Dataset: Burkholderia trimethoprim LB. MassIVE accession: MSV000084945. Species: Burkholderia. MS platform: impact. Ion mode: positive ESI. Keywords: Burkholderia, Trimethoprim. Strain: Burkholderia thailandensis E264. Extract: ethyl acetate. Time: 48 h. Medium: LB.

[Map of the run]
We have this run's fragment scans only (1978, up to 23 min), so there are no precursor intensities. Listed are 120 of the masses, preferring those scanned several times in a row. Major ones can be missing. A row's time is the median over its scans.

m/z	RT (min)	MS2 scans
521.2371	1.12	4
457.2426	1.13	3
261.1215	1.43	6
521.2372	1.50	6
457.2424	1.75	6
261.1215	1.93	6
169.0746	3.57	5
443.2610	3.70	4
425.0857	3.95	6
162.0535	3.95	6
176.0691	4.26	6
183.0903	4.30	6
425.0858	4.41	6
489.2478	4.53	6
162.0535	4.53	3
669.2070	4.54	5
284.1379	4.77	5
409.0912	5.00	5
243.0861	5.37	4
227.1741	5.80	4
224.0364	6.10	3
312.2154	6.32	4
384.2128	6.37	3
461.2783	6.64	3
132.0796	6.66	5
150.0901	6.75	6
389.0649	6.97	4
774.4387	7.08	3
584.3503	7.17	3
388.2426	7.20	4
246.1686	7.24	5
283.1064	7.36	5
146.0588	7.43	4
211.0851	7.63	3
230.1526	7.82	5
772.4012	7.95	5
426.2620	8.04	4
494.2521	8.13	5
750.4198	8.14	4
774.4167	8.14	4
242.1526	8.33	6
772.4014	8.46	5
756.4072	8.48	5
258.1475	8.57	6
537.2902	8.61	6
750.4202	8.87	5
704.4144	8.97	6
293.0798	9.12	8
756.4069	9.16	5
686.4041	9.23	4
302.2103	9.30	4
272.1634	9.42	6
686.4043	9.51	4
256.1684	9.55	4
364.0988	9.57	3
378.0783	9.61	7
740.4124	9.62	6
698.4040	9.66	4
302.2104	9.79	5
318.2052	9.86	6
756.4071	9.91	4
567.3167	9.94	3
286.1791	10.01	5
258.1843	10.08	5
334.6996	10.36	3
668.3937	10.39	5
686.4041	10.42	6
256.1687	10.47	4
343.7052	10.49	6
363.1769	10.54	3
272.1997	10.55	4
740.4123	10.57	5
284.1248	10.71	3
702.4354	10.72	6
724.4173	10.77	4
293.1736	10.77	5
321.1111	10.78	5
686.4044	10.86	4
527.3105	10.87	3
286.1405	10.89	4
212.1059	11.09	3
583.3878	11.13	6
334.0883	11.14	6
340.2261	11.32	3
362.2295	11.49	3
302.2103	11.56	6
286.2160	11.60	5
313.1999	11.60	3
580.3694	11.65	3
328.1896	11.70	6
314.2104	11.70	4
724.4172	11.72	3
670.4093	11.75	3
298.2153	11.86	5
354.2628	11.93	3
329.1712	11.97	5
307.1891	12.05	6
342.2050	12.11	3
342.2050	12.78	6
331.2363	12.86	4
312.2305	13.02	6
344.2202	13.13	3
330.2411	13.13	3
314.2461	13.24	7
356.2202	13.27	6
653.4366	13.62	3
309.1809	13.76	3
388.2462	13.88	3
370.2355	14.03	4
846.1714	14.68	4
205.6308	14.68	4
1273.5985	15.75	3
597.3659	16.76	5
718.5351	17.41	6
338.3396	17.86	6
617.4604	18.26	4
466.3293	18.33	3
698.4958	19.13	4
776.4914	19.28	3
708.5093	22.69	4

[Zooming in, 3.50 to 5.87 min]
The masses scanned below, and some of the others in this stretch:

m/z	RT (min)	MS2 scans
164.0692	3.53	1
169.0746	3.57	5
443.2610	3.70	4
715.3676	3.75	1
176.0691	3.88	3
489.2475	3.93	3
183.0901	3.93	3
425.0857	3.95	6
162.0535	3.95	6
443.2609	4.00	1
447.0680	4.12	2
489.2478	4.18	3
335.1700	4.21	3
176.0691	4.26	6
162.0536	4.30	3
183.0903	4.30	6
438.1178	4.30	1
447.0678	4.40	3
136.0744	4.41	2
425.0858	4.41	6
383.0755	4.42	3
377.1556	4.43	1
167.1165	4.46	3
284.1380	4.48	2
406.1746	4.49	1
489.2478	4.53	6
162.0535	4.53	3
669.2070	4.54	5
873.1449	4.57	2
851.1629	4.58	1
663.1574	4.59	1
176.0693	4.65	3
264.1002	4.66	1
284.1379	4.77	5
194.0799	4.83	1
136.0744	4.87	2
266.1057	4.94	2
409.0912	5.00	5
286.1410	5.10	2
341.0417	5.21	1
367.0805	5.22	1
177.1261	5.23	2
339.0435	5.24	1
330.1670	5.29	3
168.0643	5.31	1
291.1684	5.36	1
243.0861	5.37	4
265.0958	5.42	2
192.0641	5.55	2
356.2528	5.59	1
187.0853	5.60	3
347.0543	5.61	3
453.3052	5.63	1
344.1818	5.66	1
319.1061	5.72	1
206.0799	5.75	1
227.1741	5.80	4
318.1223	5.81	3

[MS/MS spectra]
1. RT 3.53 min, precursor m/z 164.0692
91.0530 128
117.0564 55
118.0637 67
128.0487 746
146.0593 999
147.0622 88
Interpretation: Ion C9H10NO2+, likely [M+H]+ of C9H9NO2; structure open. Confidence 1.00.
Peak formulas, by exact mass: 146.0593 = C9H8NO+ | 128.0487 = C9H6N+ | 118.0637 = C8H8N+ | 91.0530 = C7H7+
Chance of each structure for C9H9NO2 [M+H]+: 3-hydroxy-3-methyloxindole, CC1(O)C(=O)Nc2ccccc21 35% | 2,3-dihydroindole-1-carboxylic acid, O=C(O)N1CCc2ccccc21 5% | 4-methyl-1,4-dihydro-3,1-benzoxazin-2-one, CC1OC(=O)Nc2ccccc21 4% | not listed 56%

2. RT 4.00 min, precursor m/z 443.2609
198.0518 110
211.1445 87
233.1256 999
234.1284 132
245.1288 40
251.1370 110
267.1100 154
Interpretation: Ion formula C22H36N4NaO4+; adduct and structure open. Confidence 0.97.
Peak formulas, by exact mass: 267.1100 = C14H16N2NaO2+ | 245.1288 = C14H17N2O2+ | 198.0518 = C10H9NNaO2+

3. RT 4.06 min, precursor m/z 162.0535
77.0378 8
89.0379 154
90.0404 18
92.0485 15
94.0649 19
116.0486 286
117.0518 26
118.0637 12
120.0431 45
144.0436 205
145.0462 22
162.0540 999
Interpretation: Ion C9H8NO2+, likely [M+H]+ of C9H7NO2; structure open. Confidence 1.00. Likely class: Quinolines and derivatives.
Peak formulas, by exact mass: 162.0540 = C9H8NO2+ (precursor) | 144.0436 = C9H6NO+ | 120.0431 = C7H6NO+ | 118.0637 = C8H8N+ | 116.0486 = C8H6N+ | 92.0485 = C6H6N+ | 89.0379 = C7H5+

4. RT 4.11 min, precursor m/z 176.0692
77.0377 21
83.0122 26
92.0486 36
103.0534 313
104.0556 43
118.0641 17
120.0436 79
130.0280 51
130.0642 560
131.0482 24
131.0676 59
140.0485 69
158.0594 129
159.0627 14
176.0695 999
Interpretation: Ion C10H10NO2+, likely [M+H]+ of C10H9NO2; structure open. Confidence 1.00. Likely class: Quinolines and derivatives.
Peak formulas, by exact mass: 176.0695 = C10H10NO2+ (precursor) | 158.0594 = C10H8NO+ | 140.0485 = C10H6N+ | 131.0482 = C9H7O+ | 130.0642 = C9H8N+ | 120.0436 = C7H6NO+ | 103.0534 = C8H7+ | 92.0486 = C6H6N+ | 83.0122 = C4H3O2+
Chance of each structure for C10H9NO2 [M+H]+: 4-hydroxy-3-methyl-1H-quinolin-2-one, Cc1c(O)c2ccccc2[nH]c1=O 35% | 7-hydroxy-8-methyl-1H-quinolin-2-one, Cc1c(O)ccc2ccc(=O)[nH]c12 3% | not listed 62%

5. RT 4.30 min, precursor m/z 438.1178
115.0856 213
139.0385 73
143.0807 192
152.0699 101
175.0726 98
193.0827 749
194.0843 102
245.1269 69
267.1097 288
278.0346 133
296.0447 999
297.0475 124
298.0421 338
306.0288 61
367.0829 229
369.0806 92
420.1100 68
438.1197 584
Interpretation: Ion C17H26Cl2N3O6+, likely [M+H]+ of C17H25Cl2N3O6; structure open. Confidence 0.93. Likely class: Carboxylic acids and derivatives.
Peak formulas, by exact mass: 438.1197 = C17H26Cl2N3O6+ (precursor) | 367.0829 = C17H19Cl2N3O2+• | 306.0288 = C12H14Cl2NO4+ | 296.0447 = C11H16Cl2NO4+ | 278.0346 = C11H14Cl2NO3+ | 245.1269 = C14H17N2O2+ | 193.0827 = C9H11N3O2+• | 152.0699 = C8H10NO2+ | 143.0807 = C6H11N2O2+ | 139.0385 = C7H7O3+ | 115.0856 = C5H11N2O+

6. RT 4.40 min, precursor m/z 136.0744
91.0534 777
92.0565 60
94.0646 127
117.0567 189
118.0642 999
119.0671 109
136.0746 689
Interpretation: Ion formula C8H10NO+; adduct and structure open. Confidence 1.00. Likely class: Organooxygen compounds.
Peak formulas, by exact mass: 136.0746 = C8H10NO+ (precursor) | 118.0642 = C8H8N+ | 117.0567 = C8H7N+• | 94.0646 = C6H8N+ | 91.0534 = C7H7+

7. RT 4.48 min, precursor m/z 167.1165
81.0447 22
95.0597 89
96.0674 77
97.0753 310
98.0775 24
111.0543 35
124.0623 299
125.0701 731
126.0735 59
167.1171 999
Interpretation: Ion C9H15N2O+, likely [M+H]+ of C9H14N2O; structure open. Confidence 1.00.
Peak formulas, by exact mass: 167.1171 = C9H15N2O+ (precursor) | 125.0701 = C6H9N2O+ | 124.0623 = C6H8N2O+• | 111.0543 = C5H7N2O+ | 97.0753 = C5H9N2+ | 95.0597 = C5H7N2+
Chance of each structure for C9H14N2O [M+H]+: 3-Isobutyl-2-methoxypyrazine, COc1nccnc1CC(C)C 42% | 5-methyl-3-(2-methylpropyl)-1H-pyrazin-2-one, Cc1c[nH]c(=O)c(CC(C)C)n1 8% | 1-methyl-3-(2-methylpropyl)pyrazin-2-one, CC(C)Cc1nccn(C)c1=O 5% | Cc1cnc(CC(C)C)c(=O)[nH]1 (in silico) 3% | Cc1ncc(CC(C)C)nc1O (in silico) 3% | not listed 39%

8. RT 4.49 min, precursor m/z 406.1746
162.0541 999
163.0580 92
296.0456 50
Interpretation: Tentative composition C23H24N3O4+. Confidence 0.50.
Peak formulas, by exact mass: 162.0541 = C9H8NO2+

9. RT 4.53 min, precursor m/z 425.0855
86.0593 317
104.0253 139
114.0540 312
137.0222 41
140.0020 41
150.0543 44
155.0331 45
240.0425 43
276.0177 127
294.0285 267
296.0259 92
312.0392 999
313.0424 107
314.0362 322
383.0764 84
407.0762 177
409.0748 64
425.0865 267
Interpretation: Ion formula C16H23Cl2N2O7+; adduct and structure open. Confidence 0.99.
Peak formulas, by exact mass: 425.0865 = C16H23Cl2N2O7+ (precursor) | 407.0762 = C16H21Cl2N2O6+ | 383.0764 = C14H21Cl2N2O6+ | 312.0392 = C11H16Cl2NO5+ | 296.0259 = C7H16Cl2NO7+ | 294.0285 = C11H14Cl2NO4+ | 276.0177 = C11H12Cl2NO3+ | 240.0425 = C11H11ClNO3+ | 155.0331 = C7H7O4+ | 150.0543 = C8H8NO2+ | 140.0020 = C4H8Cl2N+ | 137.0222 = C7H5O3+ | 114.0540 = C5H8NO2+ | 104.0253 = C4H7ClN+ | 86.0593 = C4H8NO+

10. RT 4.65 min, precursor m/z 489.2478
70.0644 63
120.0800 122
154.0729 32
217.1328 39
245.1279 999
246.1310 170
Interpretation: Ion formula C28H33N4O4+; adduct and structure open. Confidence 1.00. Likely class: Carboxylic acids and derivatives.
Peak formulas, by exact mass: 245.1279 = C14H17N2O2+ | 120.0800 = C8H10N+ | 70.0644 = C4H8N+

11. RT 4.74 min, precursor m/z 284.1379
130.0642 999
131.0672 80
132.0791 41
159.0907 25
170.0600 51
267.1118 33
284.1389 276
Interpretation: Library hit: cyclo(L-Trp-L-Pro); C16H17N3O2; [M+H]+; O=C1NC(Cc2c[nH]c3ccccc23)C(=O)N2CCCC12. Belongs to Organic acids and derivatives / Carboxylic acids and derivatives.
Peak formulas, by exact mass: 284.1389 = C16H18N3O2+ (precursor) | 170.0600 = C11H8NO+ | 159.0907 = C10H11N2+ tryptophan immonium | 132.0791 = C9H10N+ (*Cc1c[nH]c2ccccc12) | 130.0642 = C9H8N+ indolylmethyl (quinolinium)

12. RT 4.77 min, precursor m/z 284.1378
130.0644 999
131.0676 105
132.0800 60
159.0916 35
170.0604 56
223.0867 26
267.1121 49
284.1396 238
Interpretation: Neutral formula C16H17N3O2 ([M+H]+); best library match cyclo(L-Trp-L-Pro), SMILES O=C1NC(Cc2c[nH]c3ccccc23)C(=O)N2CCCC12.
Peak formulas, by exact mass: 284.1396 = C16H18N3O2+ (precursor) | 159.0916 = C10H11N2+ tryptophan immonium | 132.0800 = C9H10N+ (*Cc1c[nH]c2ccccc12) | 130.0644 = C9H8N+ indolylmethyl (quinolinium)

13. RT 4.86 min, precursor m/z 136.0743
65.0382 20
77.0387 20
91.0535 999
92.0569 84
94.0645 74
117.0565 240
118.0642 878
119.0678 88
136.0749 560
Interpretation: Ion formula C8H10NO+; adduct and structure open. Confidence 1.00. Likely class: Organooxygen compounds.
Peak formulas, by exact mass: 136.0749 = C8H10NO+ (precursor) | 118.0642 = C8H8N+ | 117.0565 = C8H7N+• | 94.0645 = C6H8N+ | 91.0535 = C7H7+

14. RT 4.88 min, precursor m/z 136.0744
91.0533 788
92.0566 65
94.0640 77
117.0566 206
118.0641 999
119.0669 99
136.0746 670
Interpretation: Ion formula C8H10NO+; adduct and structure open. Confidence 1.00. Likely class: Organooxygen compounds.
Peak formulas, by exact mass: 136.0746 = C8H10NO+ (precursor) | 118.0641 = C8H8N+ | 117.0566 = C8H7N+• | 94.0640 = C6H8N+ | 91.0533 = C7H7+

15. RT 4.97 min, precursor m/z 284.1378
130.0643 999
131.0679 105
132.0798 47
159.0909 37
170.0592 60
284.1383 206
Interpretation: [M+H]+, C16H17N3O2, O=C1NC(Cc2c[nH]c3ccccc23)C(=O)N2CCCC12, cyclo(L-Trp-L-Pro) [level 2].
Peak formulas, by exact mass: 284.1383 = C16H18N3O2+ (precursor) | 170.0592 = C11H8NO+ | 159.0909 = C10H11N2+ tryptophan immonium | 132.0798 = C9H10N+ (*Cc1c[nH]c2ccccc12) | 130.0643 = C9H8N+ indolylmethyl (quinolinium)

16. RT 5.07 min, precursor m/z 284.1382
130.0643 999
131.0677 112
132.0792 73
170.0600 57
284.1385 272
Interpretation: [M+H]+ of C16H17N3O2: cyclo(L-Trp-L-Pro), O=C1NC(Cc2c[nH]c3ccccc23)C(=O)N2CCCC12, or an isomer much like it. Confidence 0.98. Likely class: Carboxylic acids and derivatives.
Peak formulas, by exact mass: 284.1385 = C16H18N3O2+ (precursor) | 170.0600 = C11H8NO+ | 132.0792 = C9H10N+ | 130.0643 = C9H8N+

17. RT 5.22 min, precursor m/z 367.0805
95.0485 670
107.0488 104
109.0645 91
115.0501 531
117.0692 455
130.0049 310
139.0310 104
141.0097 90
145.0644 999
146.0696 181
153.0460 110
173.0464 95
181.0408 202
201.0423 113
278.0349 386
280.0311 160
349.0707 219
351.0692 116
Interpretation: Ion C14H21Cl2N2O5+, likely [M+H]+ of C14H20Cl2N2O5; structure open. Confidence 0.74.
Peak formulas, by exact mass: 349.0707 = C14H19Cl2N2O4+ | 181.0408 = C10H10ClO+ | 173.0464 = C7H10ClN2O+ | 153.0460 = C9H10Cl+ | 145.0644 = C10H9O+ | 141.0097 = C7H6ClO+ | 139.0310 = C8H8Cl+ | 130.0049 = C5H5ClNO+ | 117.0692 = C9H9+ | 115.0501 = C4H7N2O2+ | 109.0645 = C7H9O+ | 107.0488 = C7H7O+ | 95.0485 = C6H7O+
Chance of each structure for C14H20Cl2N2O5 [M+H]+: CC(N)C(=O)NC1C2CC(O)CC(O)=C2C(=O)OC1(C)C(Cl)Cl 43% | CC(N)C(=O)NC1C2C(=C(O)CCC2O)C(=O)OC1(C)C(Cl)Cl 18% | not listed 39%

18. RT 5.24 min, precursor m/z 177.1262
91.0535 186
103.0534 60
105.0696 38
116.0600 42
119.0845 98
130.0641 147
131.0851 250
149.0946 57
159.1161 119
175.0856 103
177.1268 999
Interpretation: Ion C12H17O+, likely [M+H]+ of C12H16O; structure open. Confidence 0.94.
Peak formulas, by exact mass: 177.1268 = C12H17O+ (precursor) | 159.1161 = C12H15+ | 149.0946 = C10H13O+ | 131.0851 = C10H11+ | 119.0845 = C9H11+ | 105.0696 = C8H9+ | 103.0534 = C8H7+ | 91.0535 = C7H7+

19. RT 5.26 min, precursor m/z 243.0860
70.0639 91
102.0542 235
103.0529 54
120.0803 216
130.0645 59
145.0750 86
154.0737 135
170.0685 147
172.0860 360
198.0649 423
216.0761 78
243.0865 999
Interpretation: Tentative: lumichrome (C12H10N4O2, [M+H]+), Cc1cc2nc3[nH]c(=O)[nH]c(=O)c3nc2cc1C, or a close isomer. Compound class: Pteridines and derivatives.
Peak formulas, by exact mass: 243.0865 = C12H11N4O2+ (precursor) | 216.0761 = C11H10N3O2+ | 198.0649 = C11H8N3O+ | 172.0860 = C10H10N3+ | 145.0750 = C9H9N2+ | 130.0645 = C9H8N+ | 103.0529 = C8H7+

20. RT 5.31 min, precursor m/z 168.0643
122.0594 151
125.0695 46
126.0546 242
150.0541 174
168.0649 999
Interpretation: Ion C8H10NO3+, likely [M+H]+ of C8H9NO3; structure open. Confidence 0.99.
Peak formulas, by exact mass: 168.0649 = C8H10NO3+ (precursor) | 150.0541 = C8H8NO2+ | 126.0546 = C6H8NO2+ | 122.0594 = C7H8NO+

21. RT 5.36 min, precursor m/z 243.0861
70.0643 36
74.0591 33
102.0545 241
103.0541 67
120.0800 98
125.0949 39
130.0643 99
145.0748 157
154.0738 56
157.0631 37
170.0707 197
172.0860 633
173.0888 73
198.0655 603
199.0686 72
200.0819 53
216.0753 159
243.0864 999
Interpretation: Formula C12H10N4O2, ion [M+H]+. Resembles lumichrome ([nH]1c(=O)[nH]c2nc3cc(C)c(C)cc3nc2c1=O) but not peak for peak; possibly an isomer. Belongs to Pteridines and derivatives.
Peak formulas, by exact mass: 243.0864 = C12H11N4O2+ (precursor) | 216.0753 = C11H10N3O2+ | 200.0819 = C11H10N3O+ | 198.0655 = C11H8N3O+ | 172.0860 = C10H10N3+ | 170.0707 = C10H8N3+ | 145.0748 = C9H9N2+ | 130.0643 = C9H8N+ | 103.0541 = C8H7+

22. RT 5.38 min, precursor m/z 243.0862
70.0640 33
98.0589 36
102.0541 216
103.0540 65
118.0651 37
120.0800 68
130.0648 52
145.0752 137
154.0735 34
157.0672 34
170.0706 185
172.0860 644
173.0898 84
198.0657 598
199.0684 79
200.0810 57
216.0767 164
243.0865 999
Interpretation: Formula C12H10N4O2, ion [M+H]+. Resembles lumichrome (Cc1cc2nc3[nH]c(=O)[nH]c(=O)c3nc2cc1C) but not peak for peak; possibly an isomer. (Organoheterocyclic compounds / Pteridines and derivatives).
Peak formulas, by exact mass: 243.0865 = C12H11N4O2+ (precursor) | 216.0767 = C11H10N3O2+ | 200.0810 = C11H10N3O+ | 198.0657 = C11H8N3O+ | 172.0860 = C10H10N3+ | 170.0706 = C10H8N3+ | 145.0752 = C9H9N2+ | 130.0648 = C9H8N+ | 118.0651 = C8H8N+ | 103.0540 = C8H7+

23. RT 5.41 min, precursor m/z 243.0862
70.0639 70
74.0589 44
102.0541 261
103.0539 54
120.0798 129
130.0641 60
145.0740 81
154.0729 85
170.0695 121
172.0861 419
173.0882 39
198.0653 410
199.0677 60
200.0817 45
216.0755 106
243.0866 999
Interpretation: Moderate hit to lumichrome, Cc1cc2nc3[nH]c(=O)[nH]c(=O)c3nc2cc1C; C12H10N4O2 as [M+H]+. The formula is firmer than the structure. Compound class: Organoheterocyclic compounds / Pteridines and derivatives.
Peak formulas, by exact mass: 243.0866 = C12H11N4O2+ (precursor) | 216.0755 = C11H10N3O2+ | 200.0817 = C11H10N3O+ | 198.0653 = C11H8N3O+ | 172.0861 = C10H10N3+ | 170.0695 = C10H8N3+ | 145.0740 = C9H9N2+ | 130.0641 = C9H8N+ | 103.0539 = C8H7+

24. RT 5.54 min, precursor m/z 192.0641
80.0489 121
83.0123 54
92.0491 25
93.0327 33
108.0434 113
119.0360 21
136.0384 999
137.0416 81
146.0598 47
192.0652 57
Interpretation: Ion C10H10NO3+, likely [M+H]+ of C10H9NO3; structure open. Confidence 0.87.
Peak formulas, by exact mass: 192.0652 = C10H10NO3+ (precursor) | 146.0598 = C9H8NO+ | 136.0384 = C7H6NO2+ | 108.0434 = C6H6NO+ | 83.0123 = C4H3O2+ | 80.0489 = C5H6N+

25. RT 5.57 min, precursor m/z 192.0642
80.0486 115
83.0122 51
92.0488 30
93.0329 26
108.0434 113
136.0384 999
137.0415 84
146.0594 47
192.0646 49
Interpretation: Ion C10H10NO3+, likely [M+H]+ of C10H9NO3; structure open. Confidence 0.87.
Peak formulas, by exact mass: 192.0646 = C10H10NO3+ (precursor) | 146.0594 = C9H8NO+ | 136.0384 = C7H6NO2+ | 108.0434 = C6H6NO+ | 83.0122 = C4H3O2+ | 80.0486 = C5H6N+

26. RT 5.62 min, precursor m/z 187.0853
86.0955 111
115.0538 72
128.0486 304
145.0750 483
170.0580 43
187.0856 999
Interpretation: Tentative composition C11H11N2O+. Confidence 0.63.
Peak formulas, by exact mass: 187.0856 = C11H11N2O+ (precursor) | 170.0580 = C11H8NO+ | 145.0750 = C9H9N2+ | 128.0486 = C9H6N+ | 115.0538 = C9H7+

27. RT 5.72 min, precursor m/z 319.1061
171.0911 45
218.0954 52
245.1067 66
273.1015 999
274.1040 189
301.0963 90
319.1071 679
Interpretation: Ion C19H15N2O3+, likely [M+H]+ of C19H14N2O3; structure open. Confidence 0.78.
Peak formulas, by exact mass: 319.1071 = C19H15N2O3+ (precursor) | 301.0963 = C19H13N2O2+ | 273.1015 = C18H13N2O+ | 245.1067 = C17H13N2+ | 218.0954 = C16H12N+ | 171.0911 = C11H11N2+

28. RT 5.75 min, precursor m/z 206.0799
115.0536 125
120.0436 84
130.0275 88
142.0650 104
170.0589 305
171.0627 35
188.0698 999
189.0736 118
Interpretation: Ion C11H12NO3+, likely [M+H]+ of C11H11NO3; structure open. Confidence 0.93.
Peak formulas, by exact mass: 188.0698 = C11H10NO2+ | 170.0589 = C11H8NO+ | 142.0650 = C10H8N+ | 120.0436 = C7H6NO+ | 115.0536 = C9H7+

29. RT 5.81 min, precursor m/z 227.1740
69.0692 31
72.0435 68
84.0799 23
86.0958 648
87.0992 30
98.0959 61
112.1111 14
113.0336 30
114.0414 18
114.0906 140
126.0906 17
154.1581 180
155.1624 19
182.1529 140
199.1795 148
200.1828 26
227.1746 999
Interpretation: Ion formula C12H23N2O2+; adduct and structure open. Confidence 1.00. Likely class: Carboxylic acids and derivatives.
Peak formulas, by exact mass: 227.1746 = C12H23N2O2+ (precursor) | 199.1795 = C11H23N2O+ | 182.1529 = C11H20NO+ | 154.1581 = C10H20N+ | 114.0906 = C6H12NO+ | 113.0336 = C4H5N2O2+ | 98.0959 = C6H12N+ | 86.0958 = C5H12N+ | 72.0435 = C3H6NO+ | 69.0692 = C5H9+

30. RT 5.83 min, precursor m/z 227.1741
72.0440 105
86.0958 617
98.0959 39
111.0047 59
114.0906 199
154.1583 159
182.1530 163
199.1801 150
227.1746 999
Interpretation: Ion formula C12H23N2O2+; adduct and structure open. Confidence 1.00. Likely class: Carboxylic acids and derivatives.
Peak formulas, by exact mass: 227.1746 = C12H23N2O2+ (precursor) | 199.1801 = C11H23N2O+ | 182.1530 = C11H20NO+ | 154.1583 = C10H20N+ | 114.0906 = C6H12NO+ | 98.0959 = C6H12N+ | 86.0958 = C5H12N+ | 72.0440 = C3H6NO+

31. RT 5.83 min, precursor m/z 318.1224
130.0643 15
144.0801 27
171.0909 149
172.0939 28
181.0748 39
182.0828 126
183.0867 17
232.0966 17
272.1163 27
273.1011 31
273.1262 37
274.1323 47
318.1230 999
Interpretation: Tentative composition C19H16N3O2+. Confidence 0.75.
Peak formulas, by exact mass: 318.1230 = C19H16N3O2+ (precursor) | 274.1323 = C18H16N3+ | 273.1262 = C18H15N3+• | 273.1011 = C18H13N2O+ | 272.1163 = C18H14N3+ | 232.0966 = C16H12N2+• | 182.0828 = C12H10N2+• | 181.0748 = C12H9N2+ | 171.0909 = C11H11N2+ | 144.0801 = C10H10N+ | 130.0643 = C9H8N+

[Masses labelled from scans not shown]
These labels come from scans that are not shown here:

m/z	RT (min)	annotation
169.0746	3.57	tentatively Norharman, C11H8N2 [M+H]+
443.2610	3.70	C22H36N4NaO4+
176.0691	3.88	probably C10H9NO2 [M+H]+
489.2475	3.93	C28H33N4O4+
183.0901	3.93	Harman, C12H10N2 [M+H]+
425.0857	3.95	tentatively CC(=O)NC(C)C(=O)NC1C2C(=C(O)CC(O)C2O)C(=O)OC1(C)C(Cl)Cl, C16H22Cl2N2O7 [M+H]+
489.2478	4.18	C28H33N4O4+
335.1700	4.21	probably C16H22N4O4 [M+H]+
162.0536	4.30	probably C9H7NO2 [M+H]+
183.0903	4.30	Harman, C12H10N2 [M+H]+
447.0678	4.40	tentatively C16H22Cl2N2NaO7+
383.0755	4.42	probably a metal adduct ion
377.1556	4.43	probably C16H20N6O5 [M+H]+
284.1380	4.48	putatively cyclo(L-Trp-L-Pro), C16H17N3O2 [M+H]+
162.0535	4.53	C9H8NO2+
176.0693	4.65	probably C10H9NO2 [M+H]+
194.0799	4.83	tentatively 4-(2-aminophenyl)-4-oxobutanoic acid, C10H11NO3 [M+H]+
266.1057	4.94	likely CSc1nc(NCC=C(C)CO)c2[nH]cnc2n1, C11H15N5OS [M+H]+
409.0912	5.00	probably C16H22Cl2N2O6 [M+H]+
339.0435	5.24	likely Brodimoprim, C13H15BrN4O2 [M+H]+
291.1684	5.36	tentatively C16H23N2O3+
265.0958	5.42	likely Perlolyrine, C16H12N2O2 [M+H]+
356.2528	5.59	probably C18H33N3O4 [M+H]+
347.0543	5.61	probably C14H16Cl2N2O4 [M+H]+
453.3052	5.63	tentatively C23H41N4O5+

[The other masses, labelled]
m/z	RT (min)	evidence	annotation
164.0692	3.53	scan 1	probably C9H9NO2 [M+H]+
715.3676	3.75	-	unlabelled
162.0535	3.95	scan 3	probably C9H7NO2 [M+H]+
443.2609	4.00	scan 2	C22H36N4NaO4+
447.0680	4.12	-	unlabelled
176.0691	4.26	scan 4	probably C10H9NO2 [M+H]+
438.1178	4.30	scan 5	probably C17H25Cl2N3O6 [M+H]+
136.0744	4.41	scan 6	C8H10NO+
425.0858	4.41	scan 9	C16H23Cl2N2O7+
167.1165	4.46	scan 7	probably C9H14N2O [M+H]+
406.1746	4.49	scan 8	tentatively C23H24N3O4+
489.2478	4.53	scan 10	C28H33N4O4+
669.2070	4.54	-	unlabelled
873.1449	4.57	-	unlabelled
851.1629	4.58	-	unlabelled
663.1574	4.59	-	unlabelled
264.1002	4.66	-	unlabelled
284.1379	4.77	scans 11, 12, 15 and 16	putatively cyclo(L-Trp-L-Pro), C16H17N3O2 [M+H]+
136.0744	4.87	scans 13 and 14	C8H10NO+
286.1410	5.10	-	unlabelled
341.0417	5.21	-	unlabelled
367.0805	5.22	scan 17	probably C14H20Cl2N2O5 [M+H]+
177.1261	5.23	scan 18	probably C12H16O [M+H]+
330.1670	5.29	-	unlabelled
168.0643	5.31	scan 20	probably C8H9NO3 [M+H]+
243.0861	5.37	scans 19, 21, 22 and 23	tentatively lumichrome or an isomer, C12H10N4O2 [M+H]+
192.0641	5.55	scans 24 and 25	probably C10H9NO3 [M+H]+
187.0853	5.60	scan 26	tentatively C11H11N2O+
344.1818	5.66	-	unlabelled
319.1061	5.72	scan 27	probably C19H14N2O3 [M+H]+
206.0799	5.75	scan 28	probably C11H11NO3 [M+H]+
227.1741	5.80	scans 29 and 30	C12H23N2O2+
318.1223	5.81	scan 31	tentatively C19H16N3O2+